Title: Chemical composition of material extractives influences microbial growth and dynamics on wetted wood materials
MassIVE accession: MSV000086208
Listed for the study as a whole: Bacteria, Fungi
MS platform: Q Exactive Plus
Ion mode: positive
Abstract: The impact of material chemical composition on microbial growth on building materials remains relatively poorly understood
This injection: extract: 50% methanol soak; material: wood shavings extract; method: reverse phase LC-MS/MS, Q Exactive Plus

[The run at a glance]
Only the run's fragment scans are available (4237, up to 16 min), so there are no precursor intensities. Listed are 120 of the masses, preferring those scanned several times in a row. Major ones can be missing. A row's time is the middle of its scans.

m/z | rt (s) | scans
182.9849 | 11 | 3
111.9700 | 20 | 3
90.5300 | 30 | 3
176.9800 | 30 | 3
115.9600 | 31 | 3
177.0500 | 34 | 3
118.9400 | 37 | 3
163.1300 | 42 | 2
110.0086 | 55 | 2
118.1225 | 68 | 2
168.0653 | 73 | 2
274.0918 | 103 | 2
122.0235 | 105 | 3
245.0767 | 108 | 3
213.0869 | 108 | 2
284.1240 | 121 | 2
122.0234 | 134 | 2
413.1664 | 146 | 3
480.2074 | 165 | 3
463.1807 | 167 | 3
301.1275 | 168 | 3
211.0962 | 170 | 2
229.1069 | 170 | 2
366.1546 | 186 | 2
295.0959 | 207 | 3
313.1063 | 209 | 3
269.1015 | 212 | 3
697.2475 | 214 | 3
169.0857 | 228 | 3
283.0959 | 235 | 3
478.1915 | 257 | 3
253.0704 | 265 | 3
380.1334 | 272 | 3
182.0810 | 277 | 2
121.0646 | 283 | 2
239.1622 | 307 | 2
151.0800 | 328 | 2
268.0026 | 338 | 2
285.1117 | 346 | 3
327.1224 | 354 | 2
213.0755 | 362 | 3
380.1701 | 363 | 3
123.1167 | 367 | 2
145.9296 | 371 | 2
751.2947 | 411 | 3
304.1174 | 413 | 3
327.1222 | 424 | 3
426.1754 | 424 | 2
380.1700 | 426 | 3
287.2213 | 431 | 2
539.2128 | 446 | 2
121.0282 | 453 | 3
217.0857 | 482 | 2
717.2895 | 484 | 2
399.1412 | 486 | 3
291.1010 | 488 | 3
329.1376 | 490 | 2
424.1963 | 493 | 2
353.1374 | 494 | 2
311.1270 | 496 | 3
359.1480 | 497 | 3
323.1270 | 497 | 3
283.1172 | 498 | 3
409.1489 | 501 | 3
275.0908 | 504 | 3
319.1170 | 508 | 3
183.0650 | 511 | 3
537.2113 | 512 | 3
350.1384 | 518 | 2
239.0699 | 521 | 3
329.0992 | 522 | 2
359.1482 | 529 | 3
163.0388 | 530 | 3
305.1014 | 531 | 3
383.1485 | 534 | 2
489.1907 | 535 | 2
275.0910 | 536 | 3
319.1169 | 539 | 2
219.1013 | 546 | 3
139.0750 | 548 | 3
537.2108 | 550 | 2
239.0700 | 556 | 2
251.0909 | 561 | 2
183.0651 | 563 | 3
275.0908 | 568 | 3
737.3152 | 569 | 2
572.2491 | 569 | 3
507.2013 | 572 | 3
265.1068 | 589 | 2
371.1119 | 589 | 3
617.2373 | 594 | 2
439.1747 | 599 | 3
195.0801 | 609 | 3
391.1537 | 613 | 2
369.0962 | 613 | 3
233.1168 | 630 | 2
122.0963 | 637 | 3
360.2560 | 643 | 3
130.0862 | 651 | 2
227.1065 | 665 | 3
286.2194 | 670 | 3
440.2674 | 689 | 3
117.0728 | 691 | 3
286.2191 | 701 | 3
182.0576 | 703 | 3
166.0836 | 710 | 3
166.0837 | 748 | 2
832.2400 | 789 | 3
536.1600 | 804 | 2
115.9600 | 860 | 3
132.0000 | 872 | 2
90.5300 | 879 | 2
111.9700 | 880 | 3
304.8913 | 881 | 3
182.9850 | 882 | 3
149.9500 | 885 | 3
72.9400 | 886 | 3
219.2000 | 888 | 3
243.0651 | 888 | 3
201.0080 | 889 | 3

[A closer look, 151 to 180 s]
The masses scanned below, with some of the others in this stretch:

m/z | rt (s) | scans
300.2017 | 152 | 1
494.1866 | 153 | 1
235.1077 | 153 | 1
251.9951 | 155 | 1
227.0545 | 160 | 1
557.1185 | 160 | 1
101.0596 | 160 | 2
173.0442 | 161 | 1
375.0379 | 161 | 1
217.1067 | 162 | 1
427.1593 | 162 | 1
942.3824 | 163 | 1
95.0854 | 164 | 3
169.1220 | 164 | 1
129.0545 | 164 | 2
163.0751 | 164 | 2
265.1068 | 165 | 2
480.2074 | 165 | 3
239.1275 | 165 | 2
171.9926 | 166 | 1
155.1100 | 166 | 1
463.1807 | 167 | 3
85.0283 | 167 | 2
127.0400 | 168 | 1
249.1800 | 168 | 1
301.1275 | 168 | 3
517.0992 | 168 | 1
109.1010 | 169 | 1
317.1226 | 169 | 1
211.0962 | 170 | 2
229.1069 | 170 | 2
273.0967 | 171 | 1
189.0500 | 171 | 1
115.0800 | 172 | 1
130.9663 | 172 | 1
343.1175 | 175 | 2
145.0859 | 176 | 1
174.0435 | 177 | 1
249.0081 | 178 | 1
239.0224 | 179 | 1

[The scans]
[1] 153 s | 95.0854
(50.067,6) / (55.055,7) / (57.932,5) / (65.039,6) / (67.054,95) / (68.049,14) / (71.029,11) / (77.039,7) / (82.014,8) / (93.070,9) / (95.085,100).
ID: Composition C7H11+; not identified further.
Peak assignments:
- 55.055 C4H7+ loss of C3H4
- 65.039 C5H5+ loss of C2H6
- 67.054 C5H7+ loss of C2H4
- 95.085 C7H11+ precursor

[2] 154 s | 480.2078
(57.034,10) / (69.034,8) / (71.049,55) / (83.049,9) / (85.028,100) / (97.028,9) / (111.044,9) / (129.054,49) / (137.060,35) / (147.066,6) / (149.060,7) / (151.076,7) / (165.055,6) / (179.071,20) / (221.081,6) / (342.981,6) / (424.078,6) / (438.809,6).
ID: Level 3: C20H30O12 | [M+NH4]+ | Verbasoside or isomer | CC1OC(OC2C(O)C(CO)OC(OCCc3ccc(O)c(O)c3)C2O)C(O)C(O)C1O.
Peak assignments:
- 69.034 C4H5O+
- 71.049 C4H7O+
- 83.049 C5H7O+
- 85.028 C4H5O2+
- 97.028 C5H5O2+
- 111.044 C6H7O2+
- 129.054 C6H9O3+
- 137.060 C8H9O2+
- 147.066 C6H11O4+
- 179.071 C10H11O3+
- 221.081 C12H13O4+

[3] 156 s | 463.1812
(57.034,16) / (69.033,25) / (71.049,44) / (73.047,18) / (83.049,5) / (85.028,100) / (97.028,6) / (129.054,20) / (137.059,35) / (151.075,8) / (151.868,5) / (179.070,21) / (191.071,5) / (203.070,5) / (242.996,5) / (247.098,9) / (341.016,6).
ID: Appears at about the same time as scan 2, and the two masses fit one molecule, C20H30O12, as [M+NH4]+ there and [M+H]+ here. So this ion is probably C20H31O12+.
Peak assignments:
- 57.034 C3H5O+
- 69.033 C4H5O+
- 71.049 C4H7O+
- 83.049 C5H7O+
- 85.028 C4H5O2+
- 97.028 C5H5O2+
- 129.054 C6H9O3+
- 137.059 C8H9O2+
- 151.075 C9H11O2+
- 179.070 C10H11O3+
- 191.071 C11H11O3+
- 203.070 C12H11O3+
- 247.098 C14H15O4+

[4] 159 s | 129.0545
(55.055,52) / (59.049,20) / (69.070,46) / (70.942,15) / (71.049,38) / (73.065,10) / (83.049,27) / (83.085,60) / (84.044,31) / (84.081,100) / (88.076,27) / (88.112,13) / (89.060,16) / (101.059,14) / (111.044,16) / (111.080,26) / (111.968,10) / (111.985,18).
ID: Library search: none. No formula scored well. Neutral losses: H2O to 111.044, CO to 101.059, CH2O2 to 83.049, C2H2O3 to 55.055. Low-mass fragments fit 89.060 C4H9O2+, 84.044 C4H6NO+, 69.070 C5H9+, 59.049 C3H7O+, 55.055 C4H7+.

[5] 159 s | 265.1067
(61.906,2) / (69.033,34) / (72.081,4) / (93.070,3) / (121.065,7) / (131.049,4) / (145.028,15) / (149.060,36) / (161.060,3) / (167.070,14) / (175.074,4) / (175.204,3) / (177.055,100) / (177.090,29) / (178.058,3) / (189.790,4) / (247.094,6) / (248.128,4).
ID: Composition C14H17O5+; not identified further.
Peak assignments:
- 69.033 C4H5O+
- 121.065 C8H9O+
- 145.028 C9H5O2+
- 149.060 C9H9O2+
- 167.070 C9H11O3+ loss of C5H6O2
- 177.055 C10H9O3+ loss of C4H8O2
- 177.090 C11H13O2+ loss of C3H4O3
- 247.094 C14H15O4+ loss of H2O

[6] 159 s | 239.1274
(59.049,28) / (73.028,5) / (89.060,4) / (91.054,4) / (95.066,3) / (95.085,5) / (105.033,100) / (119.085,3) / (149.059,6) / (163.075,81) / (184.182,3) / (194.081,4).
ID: Ion C13H19O4+, likely [M+H]+ of C13H18O4; structure open.
Peak assignments:
- 59.049 C3H7O+
- 73.028 C3H5O2+
- 89.060 C4H9O2+
- 91.054 C7H7+
- 95.085 C7H11+
- 105.033 C7H5O+
- 149.059 C9H9O2+ loss of C4H10O2
- 163.075 C10H11O2+ loss of C3H8O2
Candidates for C13H18O4 [M+H]+, with the chance of each:
- 2-[2-(2-methoxyethoxy)ethoxy]-1-phenylethanone, COCCOCCOCC(=O)c1ccccc1 (0.14)
- 1-(2-hydroxypropoxy)propan-2-yl benzoate, CC(O)COCC(C)OC(=O)c1ccccc1 (0.09)
- something else (0.77)

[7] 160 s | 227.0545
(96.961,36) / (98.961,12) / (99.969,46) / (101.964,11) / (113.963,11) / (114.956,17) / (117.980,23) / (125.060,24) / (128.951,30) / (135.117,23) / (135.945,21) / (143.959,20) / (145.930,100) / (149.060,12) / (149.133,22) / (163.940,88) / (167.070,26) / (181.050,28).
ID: Ion C10H11O6+, likely [M+H]+ of C10H10O6; structure open. Much of the strong signal is not assigned to this ion.

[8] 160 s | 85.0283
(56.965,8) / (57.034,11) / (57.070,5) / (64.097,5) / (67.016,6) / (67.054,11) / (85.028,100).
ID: Ion C4H5O2+, likely [M+H]+ of C4H4O2; structure open.

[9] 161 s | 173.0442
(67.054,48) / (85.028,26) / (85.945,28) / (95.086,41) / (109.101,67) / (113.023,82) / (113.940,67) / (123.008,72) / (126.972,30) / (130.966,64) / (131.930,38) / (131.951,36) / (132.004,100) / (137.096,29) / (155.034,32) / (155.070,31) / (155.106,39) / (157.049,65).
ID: Best ion formula, uncertain: C7H9O5+. This ion alone may not settle the call. Much of the strong signal is not assigned to this ion.

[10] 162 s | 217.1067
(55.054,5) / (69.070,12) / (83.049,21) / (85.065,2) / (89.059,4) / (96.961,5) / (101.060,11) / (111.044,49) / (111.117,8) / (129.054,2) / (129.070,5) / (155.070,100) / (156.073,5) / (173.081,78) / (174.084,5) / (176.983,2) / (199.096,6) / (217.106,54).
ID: Composition C10H17O5+; not identified further.
Peak assignments:
- 55.054 C4H7+
- 69.070 C5H9+
- 83.049 C5H7O+
- 89.059 C4H9O2+
- 101.060 C5H9O2+
- 111.044 C6H7O2+
- 111.117 C8H15+
- 155.070 C8H11O3+ loss of C2H6O2
- 173.081 C8H13O4+ loss of C2H4O
- 199.096 C10H15O4+ loss of H2O
- 217.106 C10H17O5+ precursor

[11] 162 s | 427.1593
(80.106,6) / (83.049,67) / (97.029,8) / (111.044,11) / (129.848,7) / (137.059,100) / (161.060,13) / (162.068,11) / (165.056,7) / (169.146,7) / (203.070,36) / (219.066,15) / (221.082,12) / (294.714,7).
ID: Elutes with scan 2, and together they fit one molecule, C20H30O12, as [M+NH4]+ there and [M+H-2H2O]+ here. So this ion is probably C20H27O10+.
Peak assignments:
- 83.049 C5H7O+
- 97.029 C5H5O2+
- 111.044 C6H7O2+
- 137.059 C8H9O2+
- 161.060 C10H9O2+
- 165.056 C9H9O3+
- 203.070 C12H11O3+
- 219.066 C12H11O4+
- 221.082 C12H13O4+

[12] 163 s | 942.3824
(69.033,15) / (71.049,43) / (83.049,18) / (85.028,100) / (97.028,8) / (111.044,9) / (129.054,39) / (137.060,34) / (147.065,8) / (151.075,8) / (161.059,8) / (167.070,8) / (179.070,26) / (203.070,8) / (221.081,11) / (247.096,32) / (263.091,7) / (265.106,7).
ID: Comes out with scan 2, and the two masses fit one molecule, C20H30O12, as [M+NH4]+ there and [2M+NH4]+ here. Likely Verbasoside, CC1OC(OC2C(O)C(CO)OC(OCCc3ccc(O)c(O)c3)C2O)C(O)C(O)C1O or a close isomer (C20H30O12, [2M+NH4]+). Class: Organooxygen compounds. This ion alone may not settle the call.
Peak assignments:
- 69.033 C4H5O+
- 71.049 C4H7O+
- 83.049 C5H7O+
- 85.028 C4H5O2+
- 97.028 C5H5O2+
- 111.044 C6H7O2+
- 129.054 C6H9O3+
- 137.060 C8H9O2+
- 147.065 C6H11O4+
- 151.075 C9H11O2+
- 161.059 C10H9O2+
- 167.070 C9H11O3+
- 179.070 C10H11O3+
- 203.070 C12H11O3+
- 221.081 C12H13O4+
- 247.096 C14H15O4+
- 263.091 C14H15O5+
- 265.106 C14H17O5+

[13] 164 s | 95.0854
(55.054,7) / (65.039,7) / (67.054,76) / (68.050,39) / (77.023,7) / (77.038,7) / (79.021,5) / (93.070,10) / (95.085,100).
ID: Composition C7H11+; not identified further.
Peak assignments:
- 55.054 C4H7+ loss of C3H4
- 65.039 C5H5+ loss of C2H6
- 67.054 C5H7+ loss of C2H4
- 95.085 C7H11+ precursor

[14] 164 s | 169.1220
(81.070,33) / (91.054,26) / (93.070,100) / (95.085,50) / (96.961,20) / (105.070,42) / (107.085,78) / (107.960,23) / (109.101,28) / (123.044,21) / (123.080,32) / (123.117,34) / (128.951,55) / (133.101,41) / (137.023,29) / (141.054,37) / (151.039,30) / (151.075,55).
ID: Ion C10H17O2+, likely [M+H]+ of C10H16O2; structure open.
Peak assignments:
- 81.070 C6H9+ loss of C4H8O2
- 91.054 C7H7+
- 93.070 C7H9+ loss of C3H8O2
- 95.085 C7H11+ loss of C3H6O2
- 105.070 C8H9+
- 107.085 C8H11+ loss of C2H6O2
- 109.101 C8H13+ loss of C2H4O2
- 123.080 C8H11O+ loss of C2H6O
- 123.117 C9H15+ loss of CH2O2
- 133.101 C10H13+ loss of 2 H2O

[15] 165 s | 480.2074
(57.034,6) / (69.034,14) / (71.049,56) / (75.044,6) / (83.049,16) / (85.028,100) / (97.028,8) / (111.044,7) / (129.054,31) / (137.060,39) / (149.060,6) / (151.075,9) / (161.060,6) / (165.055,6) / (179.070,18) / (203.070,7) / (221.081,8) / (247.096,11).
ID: Appears at about the same time as scan 12, and together they fit one molecule, C20H30O12, as [2M+NH4]+ there and [M+NH4]+ here. Putatively Verbasoside (C20H30O12, [M+NH4]+): CC1OC(OC2C(O)C(CO)OC(OCCc3ccc(O)c(O)c3)C2O)C(O)C(O)C1O No standard was run, so an isomer is possible.
Peak assignments:
- 57.034 C3H5O+
- 69.034 C4H5O+
- 71.049 C4H7O+
- 75.044 C3H7O2+
- 83.049 C5H7O+
- 85.028 C4H5O2+
- 97.028 C5H5O2+
- 111.044 C6H7O2+
- 129.054 C6H9O3+
- 137.060 C8H9O2+
- 149.060 C9H9O2+
- 151.075 C9H11O2+
- 161.060 C10H9O2+
- 165.055 C9H9O3+
- 179.070 C10H11O3+
- 203.070 C12H11O3+
- 221.081 C12H13O4+
- 247.096 C14H15O4+

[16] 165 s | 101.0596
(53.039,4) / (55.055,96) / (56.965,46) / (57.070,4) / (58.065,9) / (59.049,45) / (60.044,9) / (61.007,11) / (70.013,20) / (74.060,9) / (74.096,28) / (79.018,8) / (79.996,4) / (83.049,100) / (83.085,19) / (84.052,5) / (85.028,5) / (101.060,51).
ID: Composition C5H9O2+; not identified further. Possibly formed in the source.
Peak assignments:
- 53.039 C4H5+ loss of CH4O2
- 55.055 C4H7+ loss of CH2O2
- 57.070 C4H9+ loss of CO2
- 59.049 C3H7O+ loss of C2H2O
- 83.049 C5H7O+ loss of H2O
- 85.028 C4H5O2+ loss of CH4
- 101.060 C5H9O2+ precursor

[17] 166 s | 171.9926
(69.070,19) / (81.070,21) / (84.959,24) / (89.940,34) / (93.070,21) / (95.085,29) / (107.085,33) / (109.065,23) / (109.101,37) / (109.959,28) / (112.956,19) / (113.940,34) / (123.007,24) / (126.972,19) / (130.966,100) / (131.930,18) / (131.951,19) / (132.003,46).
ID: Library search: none. No formula scored well. Neutral losses: CH3NO to 126.972.

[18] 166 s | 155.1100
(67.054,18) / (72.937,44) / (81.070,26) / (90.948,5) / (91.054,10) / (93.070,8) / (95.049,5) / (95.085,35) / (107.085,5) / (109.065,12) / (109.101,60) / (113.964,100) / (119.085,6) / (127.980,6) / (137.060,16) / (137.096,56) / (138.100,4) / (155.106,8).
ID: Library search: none. No formula scored well.

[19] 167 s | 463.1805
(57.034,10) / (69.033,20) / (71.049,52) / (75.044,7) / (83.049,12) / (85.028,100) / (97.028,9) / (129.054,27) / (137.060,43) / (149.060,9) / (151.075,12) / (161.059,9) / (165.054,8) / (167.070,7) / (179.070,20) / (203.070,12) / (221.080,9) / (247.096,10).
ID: Comes out with scan 12, and together they fit one molecule, C20H30O12, as [2M+NH4]+ there and [M+H]+ here. Without that clue: Likely Forsythoside E, CC1OC(OCC2OC(OCCc3ccc(O)c(O)c3)C(O)C(O)C2O)C(O)C(O)C1O or a close isomer (C20H30O12, [M+H]+). Class: Organooxygen compounds.
Peak assignments:
- 57.034 C3H5O+
- 69.033 C4H5O+
- 71.049 C4H7O+
- 75.044 C3H7O2+
- 83.049 C5H7O+
- 85.028 C4H5O2+
- 97.028 C5H5O2+
- 129.054 C6H9O3+
- 137.060 C8H9O2+
- 149.060 C9H9O2+
- 151.075 C9H11O2+
- 161.059 C10H9O2+
- 165.054 C9H9O3+
- 167.070 C9H11O3+
- 179.070 C10H11O3+
- 203.070 C12H11O3+
- 221.080 C12H13O4+
- 247.096 C14H15O4+

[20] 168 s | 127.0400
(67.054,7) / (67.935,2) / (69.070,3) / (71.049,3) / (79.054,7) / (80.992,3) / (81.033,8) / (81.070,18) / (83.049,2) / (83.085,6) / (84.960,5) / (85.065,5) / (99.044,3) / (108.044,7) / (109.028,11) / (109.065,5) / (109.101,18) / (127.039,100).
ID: Best ion formula, uncertain: C6H7O3+.

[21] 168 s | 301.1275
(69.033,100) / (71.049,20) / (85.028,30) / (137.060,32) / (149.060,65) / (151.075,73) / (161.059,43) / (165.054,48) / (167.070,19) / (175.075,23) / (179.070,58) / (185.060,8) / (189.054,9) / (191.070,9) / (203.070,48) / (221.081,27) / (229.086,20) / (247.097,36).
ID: Ion C14H21O7+, likely [M+H]+ of C14H20O7; structure open.
Peak assignments:
- 69.033 C4H5O+
- 71.049 C4H7O+
- 85.028 C4H5O2+
- 137.060 C8H9O2+
- 149.060 C9H9O2+
- 151.075 C9H11O2+
- 161.059 C10H9O2+
- 165.054 C9H9O3+
- 167.070 C9H11O3+
- 175.075 C11H11O2+
- 179.070 C10H11O3+
- 185.060 C12H9O2+
- 189.054 C11H9O3+
- 191.070 C11H11O3+
- 203.070 C12H11O3+
- 221.081 C12H13O4+
- 229.086 C14H13O3+
- 247.097 C14H15O4+ loss of 3 H2O
Candidates for C14H20O7 [M+H]+, with the chance of each:
- CC1OC(OCCc2ccc(O)c(O)c2)C(O)C(O)C1O (in silico) (0.10)
- something else (0.90)

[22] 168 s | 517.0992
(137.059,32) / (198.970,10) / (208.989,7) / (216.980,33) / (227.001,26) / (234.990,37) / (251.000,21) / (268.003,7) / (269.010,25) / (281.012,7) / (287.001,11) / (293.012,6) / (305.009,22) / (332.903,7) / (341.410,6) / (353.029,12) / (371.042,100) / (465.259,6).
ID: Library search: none. Formula candidates: C21H25O13S+ 0.51. The first would be C21H24O13S as [M+H]+. Under C21H25O13S+: fragments: 305.009 C14H9O6S+, 287.001 C10H7O10+, 251.000 C11H7O5S+, 234.990 C7H7O7S+, 227.001 C9H7O5S+, 216.980 C7H5O6S+, 208.989 C9H5O4S+, 137.059 C8H9O2+. Neutral losses: C6H10O4 to 371.042.

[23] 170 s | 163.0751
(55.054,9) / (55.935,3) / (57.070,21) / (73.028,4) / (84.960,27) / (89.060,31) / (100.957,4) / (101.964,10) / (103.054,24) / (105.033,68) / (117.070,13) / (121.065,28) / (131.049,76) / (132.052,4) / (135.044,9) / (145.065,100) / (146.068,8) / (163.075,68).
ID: Composition C10H11O2+; not identified further. Possibly formed in the source.
Peak assignments:
- 55.054 C4H7+
- 103.054 C8H7+ loss of C2H4O2
- 105.033 C7H5O+ loss of C3H6O
- 117.070 C9H9+ loss of CH2O2
- 121.065 C8H9O+ loss of C2H2O
- 131.049 C9H7O+ loss of CH4O
- 135.044 C8H7O2+ loss of C2H4
- 145.065 C10H9O+ loss of H2O
- 163.075 C10H11O2+ precursor

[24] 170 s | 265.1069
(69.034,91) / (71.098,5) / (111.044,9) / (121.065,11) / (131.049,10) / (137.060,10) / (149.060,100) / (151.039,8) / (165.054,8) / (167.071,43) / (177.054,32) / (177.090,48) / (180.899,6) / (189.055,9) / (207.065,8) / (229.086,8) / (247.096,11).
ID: Composition C14H17O5+; not identified further.
Peak assignments:
- 69.034 C4H5O+
- 111.044 C6H7O2+
- 121.065 C8H9O+
- 131.049 C9H7O+
- 137.060 C8H9O2+
- 149.060 C9H9O2+
- 151.039 C8H7O3+
- 165.054 C9H9O3+
- 167.071 C9H11O3+ loss of C5H6O2
- 177.054 C10H9O3+ loss of C4H8O2
- 177.090 C11H13O2+ loss of C3H4O3
- 189.055 C11H9O3+ loss of C3H8O2
- 207.065 C11H11O4+ loss of C3H6O
- 229.086 C14H13O3+ loss of 2 H2O
- 247.096 C14H15O4+ loss of H2O

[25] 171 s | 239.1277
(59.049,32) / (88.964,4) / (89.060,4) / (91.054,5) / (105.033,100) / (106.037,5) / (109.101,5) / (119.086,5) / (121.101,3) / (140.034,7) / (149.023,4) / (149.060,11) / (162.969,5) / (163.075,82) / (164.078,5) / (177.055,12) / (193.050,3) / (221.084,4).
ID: Ion C13H19O4+, likely [M+H]+ of C13H18O4; structure open.
Peak assignments:
- 59.049 C3H7O+
- 89.060 C4H9O2+
- 91.054 C7H7+
- 105.033 C7H5O+
- 109.101 C8H13+
- 119.086 C9H11+
- 149.060 C9H9O2+ loss of C4H10O2
- 163.075 C10H11O2+ loss of C3H8O2
- 177.055 C10H9O3+
Candidates for C13H18O4 [M+H]+, with the chance of each:
- 2-[2-(2-methoxyethoxy)ethoxy]-1-phenylethanone, COCCOCCOCC(=O)c1ccccc1 (0.14)
- 1-(2-hydroxypropoxy)propan-2-yl benzoate, CC(O)COCC(C)OC(=O)c1ccccc1 (0.09)
- something else (0.77)

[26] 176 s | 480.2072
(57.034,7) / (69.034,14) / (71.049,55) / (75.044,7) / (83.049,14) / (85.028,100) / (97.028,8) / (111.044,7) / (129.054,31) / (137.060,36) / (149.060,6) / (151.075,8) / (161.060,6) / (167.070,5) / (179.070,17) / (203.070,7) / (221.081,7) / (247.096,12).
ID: This mass peaks at the same time as that of scan 12, and the two masses fit one molecule, C20H30O12, as [2M+NH4]+ there and [M+NH4]+ here. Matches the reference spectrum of Verbasoside. Formula C20H30O12, ion [M+NH4]+, structure CC1OC(OC2C(O)C(CO)OC(OCCc3ccc(O)c(O)c3)C2O)C(O)C(O)C1O. No standard was run, so an isomer is possible.
Peak assignments:
- 57.034 C3H5O+
- 69.034 C4H5O+
- 71.049 C4H7O+
- 75.044 C3H7O2+
- 83.049 C5H7O+
- 85.028 C4H5O2+
- 97.028 C5H5O2+
- 111.044 C6H7O2+
- 129.054 C6H9O3+
- 137.060 C8H9O2+
- 149.060 C9H9O2+
- 151.075 C9H11O2+
- 161.060 C10H9O2+
- 167.070 C9H11O3+
- 179.070 C10H11O3+
- 203.070 C12H11O3+
- 221.081 C12H13O4+
- 247.096 C14H15O4+

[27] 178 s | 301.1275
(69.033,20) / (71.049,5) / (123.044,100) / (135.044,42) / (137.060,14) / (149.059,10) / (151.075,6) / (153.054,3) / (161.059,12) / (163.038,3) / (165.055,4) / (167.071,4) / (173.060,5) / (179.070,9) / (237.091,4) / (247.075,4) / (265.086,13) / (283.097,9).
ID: Best ion formula, uncertain: C14H21O7+.
Peak assignments:
- 69.033 C4H5O+
- 71.049 C4H7O+
- 123.044 C7H7O2+
- 135.044 C8H7O2+
- 137.060 C8H9O2+
- 149.059 C9H9O2+
- 151.075 C9H11O2+
- 161.059 C10H9O2+
- 173.060 C11H9O2+
- 179.070 C10H11O3+

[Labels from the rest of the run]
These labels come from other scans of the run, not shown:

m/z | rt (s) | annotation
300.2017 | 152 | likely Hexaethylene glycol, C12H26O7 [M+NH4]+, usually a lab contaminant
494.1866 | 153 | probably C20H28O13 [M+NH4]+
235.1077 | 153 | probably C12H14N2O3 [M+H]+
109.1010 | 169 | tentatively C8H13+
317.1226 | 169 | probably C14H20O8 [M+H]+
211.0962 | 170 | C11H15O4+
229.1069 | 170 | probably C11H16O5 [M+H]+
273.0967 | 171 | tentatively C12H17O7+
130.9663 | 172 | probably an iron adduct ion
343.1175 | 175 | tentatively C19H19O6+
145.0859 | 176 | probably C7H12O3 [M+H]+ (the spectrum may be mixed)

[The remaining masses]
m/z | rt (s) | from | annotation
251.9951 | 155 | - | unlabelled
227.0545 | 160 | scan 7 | probably C10H10O6 [M+H]+ (the spectrum may be mixed)
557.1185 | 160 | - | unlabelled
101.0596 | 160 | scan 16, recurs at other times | C5H9O2+ (perhaps background, or a peak's tail)
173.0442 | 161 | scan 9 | tentatively C7H9O5+ (the spectrum may be mixed)
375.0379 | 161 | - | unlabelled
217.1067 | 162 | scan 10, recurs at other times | C10H17O5+ (perhaps background, or a peak's tail)
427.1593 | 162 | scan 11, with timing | probably [M+H-2H2O]+ of the molecule that gives 463.1807 (likely Forsythoside E or an isomer)
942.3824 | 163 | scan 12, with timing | likely Verbasoside or an isomer, C20H30O12 [2M+NH4]+, though it may just be [2M+NH4]+ of the molecule that gives 463.1807 (likely Forsythoside E or an isomer)
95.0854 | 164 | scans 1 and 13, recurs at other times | C7H11+ (perhaps background, or a peak's tail)
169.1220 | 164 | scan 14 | probably C10H16O2 [M+H]+
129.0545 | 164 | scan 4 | unlabelled
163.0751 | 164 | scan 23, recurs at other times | C10H11O2+ (perhaps background, or a peak's tail)
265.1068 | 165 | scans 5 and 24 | C14H17O5+
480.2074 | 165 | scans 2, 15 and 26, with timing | putatively Verbasoside or an isomer, C20H30O12 [M+NH4]+, though it may just be [M+NH4]+ of the molecule that gives 463.1807 (likely Forsythoside E or an isomer)
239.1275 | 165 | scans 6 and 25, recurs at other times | probably C13H18O4 [M+H]+ (perhaps background, or a peak's tail)
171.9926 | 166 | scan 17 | unlabelled
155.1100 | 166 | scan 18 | unlabelled
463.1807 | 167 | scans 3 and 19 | likely Forsythoside E or an isomer, C20H30O12 [M+H]+
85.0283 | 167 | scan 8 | probably C4H4O2 [M+H]+
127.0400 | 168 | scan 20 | tentatively C6H7O3+
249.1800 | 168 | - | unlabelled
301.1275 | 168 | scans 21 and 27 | probably C14H20O7 [M+H]+
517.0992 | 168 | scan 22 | unlabelled
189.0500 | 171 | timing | probably [M+2Na-H]+ of the molecule that gives 145.0859 (C7H12O3)
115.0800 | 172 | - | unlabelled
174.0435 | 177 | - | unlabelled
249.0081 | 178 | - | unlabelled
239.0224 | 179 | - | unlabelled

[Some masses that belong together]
- At 167 s, 2 masses probably come from one molecule, likely Forsythoside E or an isomer (C20H30O12): 463.1807 [M+H]+ and 427.1593 [M+H-2H2O]+.
- At 176 s, 2 masses probably come from one molecule, C7H12O3: 145.0859 [M+H]+ and 189.0500 [M+2Na-H]+.